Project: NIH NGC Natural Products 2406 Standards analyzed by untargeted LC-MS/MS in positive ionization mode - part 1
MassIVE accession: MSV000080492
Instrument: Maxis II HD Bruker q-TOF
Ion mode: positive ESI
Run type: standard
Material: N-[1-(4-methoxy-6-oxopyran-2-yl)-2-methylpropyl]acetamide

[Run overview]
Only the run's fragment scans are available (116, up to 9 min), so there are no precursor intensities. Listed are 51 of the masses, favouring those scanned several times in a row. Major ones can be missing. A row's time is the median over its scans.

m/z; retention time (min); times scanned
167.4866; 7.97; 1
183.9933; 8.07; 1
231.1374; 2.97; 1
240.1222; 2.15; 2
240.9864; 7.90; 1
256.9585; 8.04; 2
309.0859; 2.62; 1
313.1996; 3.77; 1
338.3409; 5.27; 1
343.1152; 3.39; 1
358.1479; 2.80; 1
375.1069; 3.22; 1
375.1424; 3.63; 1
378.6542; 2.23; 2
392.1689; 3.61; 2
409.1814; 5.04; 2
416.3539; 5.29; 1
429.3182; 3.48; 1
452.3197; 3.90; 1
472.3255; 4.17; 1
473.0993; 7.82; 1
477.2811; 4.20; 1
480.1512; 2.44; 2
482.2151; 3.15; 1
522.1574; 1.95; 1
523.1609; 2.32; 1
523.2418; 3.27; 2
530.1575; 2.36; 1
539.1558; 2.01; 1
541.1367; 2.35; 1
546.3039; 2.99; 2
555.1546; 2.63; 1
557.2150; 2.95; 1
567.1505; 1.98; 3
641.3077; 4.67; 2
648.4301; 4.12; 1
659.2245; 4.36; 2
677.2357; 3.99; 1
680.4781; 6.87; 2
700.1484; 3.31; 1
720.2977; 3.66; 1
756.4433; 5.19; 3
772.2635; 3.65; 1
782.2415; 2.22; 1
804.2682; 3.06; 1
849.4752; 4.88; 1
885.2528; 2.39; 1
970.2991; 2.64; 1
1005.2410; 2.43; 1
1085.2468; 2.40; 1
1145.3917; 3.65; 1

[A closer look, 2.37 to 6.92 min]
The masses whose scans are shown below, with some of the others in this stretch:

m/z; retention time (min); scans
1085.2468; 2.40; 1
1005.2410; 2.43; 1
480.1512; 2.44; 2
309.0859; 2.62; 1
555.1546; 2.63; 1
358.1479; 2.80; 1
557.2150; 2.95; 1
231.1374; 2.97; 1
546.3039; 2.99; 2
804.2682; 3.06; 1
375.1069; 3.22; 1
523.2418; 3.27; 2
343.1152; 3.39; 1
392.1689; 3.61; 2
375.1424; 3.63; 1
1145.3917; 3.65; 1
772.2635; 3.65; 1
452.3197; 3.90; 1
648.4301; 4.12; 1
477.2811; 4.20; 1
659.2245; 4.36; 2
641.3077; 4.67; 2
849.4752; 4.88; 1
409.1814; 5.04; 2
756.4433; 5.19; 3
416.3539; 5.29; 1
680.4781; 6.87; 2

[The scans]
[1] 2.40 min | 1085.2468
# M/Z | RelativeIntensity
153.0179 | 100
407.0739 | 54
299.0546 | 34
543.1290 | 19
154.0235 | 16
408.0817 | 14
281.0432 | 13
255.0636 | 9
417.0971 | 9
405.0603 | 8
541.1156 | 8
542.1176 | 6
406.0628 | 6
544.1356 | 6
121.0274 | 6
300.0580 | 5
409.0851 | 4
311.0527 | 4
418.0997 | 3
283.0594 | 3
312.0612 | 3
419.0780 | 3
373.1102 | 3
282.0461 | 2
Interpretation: [2M+H]+ of C30H22O10; a weak lead is O=C1Oc2cc(O)cc(O)c2C(c2ccc(O)cc2)C1C1C(=O)Oc2cc(O)cc(O)c2C1c1ccc(O)cc1 or something close to it. This ion alone may not settle the call. (p = 0.56).
Peak assignments:
  417.0971 C24H17O7+
  405.0603 C22H13O8+
  299.0546 C16H11O6+
  281.0432 C16H9O5+
  255.0636 C15H11O4+
  153.0179 C7H5O4+
  121.0274 C7H5O2+

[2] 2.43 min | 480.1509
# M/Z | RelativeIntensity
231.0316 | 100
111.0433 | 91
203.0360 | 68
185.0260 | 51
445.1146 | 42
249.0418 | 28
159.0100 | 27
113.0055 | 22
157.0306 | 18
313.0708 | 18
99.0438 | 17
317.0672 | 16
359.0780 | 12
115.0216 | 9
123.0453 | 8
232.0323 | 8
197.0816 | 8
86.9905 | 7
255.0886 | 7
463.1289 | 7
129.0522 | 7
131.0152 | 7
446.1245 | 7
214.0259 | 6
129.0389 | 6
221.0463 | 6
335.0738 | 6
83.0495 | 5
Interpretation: Tentative composition C22H26NO11+. This ion alone may not settle the call. (p = 0.59).
Peak assignments:
  463.1289 C22H23O11+ (loss of NH3)
  445.1146 C22H21O10+ (loss of H2O + NH3)
  359.0780 C18H15O8+
  335.0738 C16H15O8+
  317.0672 C16H13O7+
  313.0708 C17H13O6+
  221.0463 C11H9O5+
  197.0816 C10H13O4+
  123.0453 C7H7O2+
  111.0433 C6H7O2+
  99.0438 C5H7O2+
  83.0495 C5H7O+

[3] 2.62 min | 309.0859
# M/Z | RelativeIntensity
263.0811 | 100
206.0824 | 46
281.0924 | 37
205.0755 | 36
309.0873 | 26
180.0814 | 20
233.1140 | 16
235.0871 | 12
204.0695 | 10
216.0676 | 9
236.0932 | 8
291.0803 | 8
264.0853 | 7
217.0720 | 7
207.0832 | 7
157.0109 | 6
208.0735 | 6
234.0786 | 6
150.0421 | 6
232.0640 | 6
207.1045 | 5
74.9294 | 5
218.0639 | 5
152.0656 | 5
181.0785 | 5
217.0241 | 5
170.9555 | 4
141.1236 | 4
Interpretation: Likely formula C17H12N2O4 ([M+H]+, ion C17H13N2O4+). (p = 0.94).
Peak assignments:
  309.0873 C17H13N2O4+ (precursor)
  281.0924 C16H13N2O3+ (loss of CO)
  263.0811 C16H11N2O2+ (loss of CH2O2)
  235.0871 C15H11N2O+ (loss of C2H2O3)
  205.0755 C14H9N2+
  180.0814 C13H10N+
Chance of each structure for C17H12N2O4 [M+H]+:
  Flazin, O=C(O)c1cc2c([nH]c3ccccc32)c(-c2ccc(CO)o2)n1 0.52
  O=C1c2ncccc2-c2[nH]c(=O)c3cc(CO)c(CO)cc3c21 0.03
  none of these 0.45

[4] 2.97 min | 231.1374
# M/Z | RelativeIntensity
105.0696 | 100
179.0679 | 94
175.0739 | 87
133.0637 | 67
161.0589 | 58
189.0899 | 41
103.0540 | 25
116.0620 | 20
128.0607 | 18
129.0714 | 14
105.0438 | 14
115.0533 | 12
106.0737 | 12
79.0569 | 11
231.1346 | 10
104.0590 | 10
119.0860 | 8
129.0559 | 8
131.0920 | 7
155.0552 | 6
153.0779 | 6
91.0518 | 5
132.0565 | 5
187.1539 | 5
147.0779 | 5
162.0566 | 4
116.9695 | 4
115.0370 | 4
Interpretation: Composition C15H19O2+; not identified further. (p = 0.99).
Peak assignments:
  189.0899 C12H13O2+ (loss of C3H6)
  175.0739 C11H11O2+ (loss of C4H8)
  161.0589 C10H9O2+ (loss of C5H10)
  133.0637 C9H9O+ (loss of C6H10O)
  129.0714 C10H9+
  119.0860 C9H11+
  115.0533 C9H7+
  105.0696 C8H9+
  103.0540 C8H7+

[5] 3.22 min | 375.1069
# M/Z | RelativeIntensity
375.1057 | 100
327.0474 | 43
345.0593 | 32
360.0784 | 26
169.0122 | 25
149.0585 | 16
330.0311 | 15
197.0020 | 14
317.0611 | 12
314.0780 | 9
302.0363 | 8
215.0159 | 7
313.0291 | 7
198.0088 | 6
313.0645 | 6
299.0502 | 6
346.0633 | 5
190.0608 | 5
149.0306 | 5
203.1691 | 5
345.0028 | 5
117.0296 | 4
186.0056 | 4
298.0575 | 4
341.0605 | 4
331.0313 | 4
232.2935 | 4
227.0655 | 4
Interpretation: Likely formula C19H18O8 ([M+H]+, ion C19H19O8+). (p = 0.81).
Peak assignments:
  375.1057 C19H19O8+ (precursor)
  345.0593 C17H13O8+ (loss of C2H6)
  327.0474 C17H11O7+
  169.0122 C7H5O5+
  149.0585 C9H9O2+
Chance of each structure for C19H18O8 [M+H]+:
  8-Methoxycirsilineol, COc1cc(-c2cc(=O)c3c(O)c(OC)c(OC)c(OC)c3o2)ccc1O 0.23
  Gardenin D, COc1ccc(-c2cc(=O)c3c(O)c(OC)c(OC)c(OC)c3o2)cc1O 0.08
  skullcapflavone II, COc1cccc(O)c1-c1cc(=O)c2c(O)c(OC)c(OC)c(OC)c2o1 0.07
  none of these 0.62

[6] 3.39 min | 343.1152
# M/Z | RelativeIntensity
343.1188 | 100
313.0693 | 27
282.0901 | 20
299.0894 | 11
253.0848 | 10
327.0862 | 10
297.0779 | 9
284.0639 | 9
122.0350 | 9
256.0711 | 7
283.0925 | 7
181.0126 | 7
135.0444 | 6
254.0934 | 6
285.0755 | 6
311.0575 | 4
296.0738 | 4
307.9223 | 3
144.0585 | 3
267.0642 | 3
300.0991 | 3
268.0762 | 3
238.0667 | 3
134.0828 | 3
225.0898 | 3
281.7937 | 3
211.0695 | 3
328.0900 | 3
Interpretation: [M+H]+ of C19H18O6; probably Scutellarein tetramethyl ether, COc1ccc(-c2cc(=O)c3c(OC)c(OC)c(OC)cc3o2)cc1 or a near isomer. (p = 0.79).
Peak assignments:
  343.1188 C19H19O6+ (precursor)
  327.0862 C18H15O6+ (loss of CH4)
  313.0693 C17H13O6+ (loss of C2H6)
  299.0894 C17H15O5+ (loss of C2H4O)
  297.0779 C17H13O5+ (loss of C2H6O)
  285.0755 C16H13O5+ (loss of C3H6O)
  267.0642 C16H11O4+ (loss of C3H8O2)
  253.0848 C16H13O3+ (loss of C3H6O3)
  225.0898 C15H13O2+
  181.0126 C8H5O5+
  135.0444 C8H7O2+
Chance of each structure for C19H18O6 [M+H]+:
  Scutellarein tetramethyl ether, COc1ccc(-c2cc(=O)c3c(OC)c(OC)c(OC)cc3o2)cc1 0.24
  none of these 0.76

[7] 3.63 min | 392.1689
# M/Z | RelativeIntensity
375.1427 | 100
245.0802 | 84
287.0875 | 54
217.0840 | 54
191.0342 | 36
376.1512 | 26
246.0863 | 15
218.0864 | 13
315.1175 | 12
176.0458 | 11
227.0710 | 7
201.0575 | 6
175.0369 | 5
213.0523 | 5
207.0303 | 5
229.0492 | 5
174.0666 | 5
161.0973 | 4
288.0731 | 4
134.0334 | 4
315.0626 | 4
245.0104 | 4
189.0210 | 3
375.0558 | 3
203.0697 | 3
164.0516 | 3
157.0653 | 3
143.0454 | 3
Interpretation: Likely formula C20H22O7 ([M+NH4]+, ion C20H26NO7+). (p = 0.80).
Peak assignments:
  375.1427 C20H23O7+ (loss of NH3)
  245.0802 C14H13O4+
  229.0492 C13H9O4+
  227.0710 C14H11O3+
  217.0840 C13H13O3+
  213.0523 C13H9O3+
  207.0303 C10H7O5+
  191.0342 C10H7O4+
  175.0369 C10H7O3+
  161.0973 C11H13O+

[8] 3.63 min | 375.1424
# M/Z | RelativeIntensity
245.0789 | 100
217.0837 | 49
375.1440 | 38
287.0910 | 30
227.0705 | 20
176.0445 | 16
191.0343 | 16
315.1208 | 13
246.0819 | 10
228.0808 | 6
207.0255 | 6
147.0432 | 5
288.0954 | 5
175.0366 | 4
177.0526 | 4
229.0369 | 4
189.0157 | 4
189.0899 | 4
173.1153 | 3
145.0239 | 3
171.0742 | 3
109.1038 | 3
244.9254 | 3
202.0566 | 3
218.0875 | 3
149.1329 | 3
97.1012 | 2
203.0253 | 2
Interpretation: Comes out with scan 7, and together they fit one molecule, C20H22O7, as [M+NH4]+ there and [M+H]+ here. So this ion is probably C20H23O7+.
Peak assignments:
  375.1440 C20H23O7+ (precursor)
  315.1208 C18H19O5+ (loss of C2H4O2)
  287.0910 C16H15O5+ (loss of C4H8O2)
  245.0789 C14H13O4+
  227.0705 C14H11O3+
  217.0837 C13H13O3+
  191.0343 C10H7O4+
  177.0526 C10H9O3+
  147.0432 C9H7O2+
Chance of each structure for C20H22O7 [M+H]+:
  CC(=O)OC(C)(C)C1Oc2cc3oc(=O)ccc3cc2C1OC(=O)C(C)C 0.23
  CC(=O)OC1c2cc3ccc(=O)oc3cc2OC1C(C)(C)OC(=O)C(C)C (in silico) 0.10
  CC(=O)OC(C)(C)C1Oc2ccc3ccc(=O)oc3c2C1OC(=O)C(C)C 0.04
  none of these 0.63

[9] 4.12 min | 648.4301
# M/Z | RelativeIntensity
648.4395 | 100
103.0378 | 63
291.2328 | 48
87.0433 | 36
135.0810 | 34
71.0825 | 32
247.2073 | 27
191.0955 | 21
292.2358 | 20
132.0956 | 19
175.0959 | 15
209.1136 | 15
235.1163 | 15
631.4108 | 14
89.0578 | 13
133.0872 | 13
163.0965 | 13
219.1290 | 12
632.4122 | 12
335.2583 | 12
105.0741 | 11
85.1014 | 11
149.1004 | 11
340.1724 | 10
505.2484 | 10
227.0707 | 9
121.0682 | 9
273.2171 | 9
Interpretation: Tentative composition C33H62NO11+. This scan alone may not settle the call. (p = 0.81).
Peak assignments:
  648.4395 C33H62NO11+ (precursor)
  631.4108 C33H59O11+ (loss of NH3)
  335.2583 C21H35O3+
  291.2328 C19H31O2+
  247.2073 C17H27O+
  235.1163 C10H19O6+
  227.0707 C14H11O3+
  175.0959 C8H15O4+
  163.0965 C7H15O4+
  135.0810 C9H11O+
  133.0872 C6H13O3+
  103.0378 C4H7O3+
  87.0433 C4H7O2+
  85.1014 C6H13+

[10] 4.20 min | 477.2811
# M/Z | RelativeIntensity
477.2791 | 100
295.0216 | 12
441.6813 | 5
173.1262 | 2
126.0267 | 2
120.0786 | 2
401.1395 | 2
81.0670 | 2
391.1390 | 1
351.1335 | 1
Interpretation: Composition C25H42NaO7+; not identified further. This ion alone may not settle the call.

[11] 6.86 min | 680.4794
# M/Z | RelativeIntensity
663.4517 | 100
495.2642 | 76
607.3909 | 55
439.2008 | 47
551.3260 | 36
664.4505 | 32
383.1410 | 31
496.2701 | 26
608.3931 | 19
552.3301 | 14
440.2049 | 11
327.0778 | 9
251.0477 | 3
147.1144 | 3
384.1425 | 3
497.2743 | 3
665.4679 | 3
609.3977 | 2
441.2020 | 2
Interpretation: Composition C42H67NO4P+; not identified further. (p = 0.94).
Peak assignments:
  664.4505 C41H63NO4P+ (loss of CH4)
  663.4517 C42H64O4P+ (loss of NH3)
  607.3909 C38H56O4P+ (loss of C4H11N)
  551.3260 C34H48O4P+
  495.2642 C30H40O4P+
  439.2008 C26H32O4P+
  383.1410 C22H24O4P+

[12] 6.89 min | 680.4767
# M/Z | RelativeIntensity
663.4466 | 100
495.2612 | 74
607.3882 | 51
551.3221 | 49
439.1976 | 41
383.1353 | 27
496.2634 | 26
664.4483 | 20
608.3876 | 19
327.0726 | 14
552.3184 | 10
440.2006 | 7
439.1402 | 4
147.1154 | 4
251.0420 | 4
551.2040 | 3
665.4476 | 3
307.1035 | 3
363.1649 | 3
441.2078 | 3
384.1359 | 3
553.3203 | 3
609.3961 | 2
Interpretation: Composition C42H67NO4P+; not identified further. (p = 0.94).
Peak assignments:
  663.4466 C42H64O4P+ (loss of NH3)
  608.3876 C37H55NO4P+ (loss of C5H12)
  607.3882 C38H56O4P+ (loss of C4H11N)
  552.3184 C33H47NO4P+
  551.3221 C34H48O4P+
  495.2612 C30H40O4P+

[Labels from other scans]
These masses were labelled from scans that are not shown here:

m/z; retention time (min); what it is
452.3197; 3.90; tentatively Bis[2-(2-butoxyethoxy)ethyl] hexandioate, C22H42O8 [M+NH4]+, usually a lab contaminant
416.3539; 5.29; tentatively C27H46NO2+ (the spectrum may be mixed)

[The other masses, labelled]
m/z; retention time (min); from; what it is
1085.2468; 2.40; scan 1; tentatively O=C1Oc2cc(O)cc(O)c2C(c2ccc(O)cc2)C1C1C(=O)Oc2cc(O)cc(O)c2C1c1ccc(O)cc1 or an isomer, C30H22O10 [2M+H]+
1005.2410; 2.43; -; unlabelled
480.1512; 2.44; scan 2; tentatively C22H26NO11+
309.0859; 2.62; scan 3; probably C17H12N2O4 [M+H]+
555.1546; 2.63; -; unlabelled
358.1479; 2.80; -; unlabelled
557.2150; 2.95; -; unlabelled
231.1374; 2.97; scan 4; C15H19O2+
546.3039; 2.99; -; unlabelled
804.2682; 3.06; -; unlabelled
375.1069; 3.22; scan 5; probably C19H18O8 [M+H]+
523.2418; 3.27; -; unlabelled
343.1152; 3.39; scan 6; likely Scutellarein tetramethyl ether or an isomer, C19H18O6 [M+H]+
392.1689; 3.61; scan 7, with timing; probably [M+NH4]+ of the molecule that gives 375.1424 (C20H22O7)
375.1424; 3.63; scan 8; probably C20H22O7 [M+H]+
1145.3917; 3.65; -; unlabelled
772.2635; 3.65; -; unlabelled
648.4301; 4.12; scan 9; tentatively C33H62NO11+
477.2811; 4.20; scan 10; probably C25H42NaO7+
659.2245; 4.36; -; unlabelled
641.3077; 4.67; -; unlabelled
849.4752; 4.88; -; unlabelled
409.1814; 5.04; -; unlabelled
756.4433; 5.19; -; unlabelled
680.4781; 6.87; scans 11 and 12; C42H67NO4P+

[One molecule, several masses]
- At 3.63 min, 2 masses probably come from one molecule, C20H22O7: 375.1424 [M+H]+ and 392.1689 [M+NH4]+.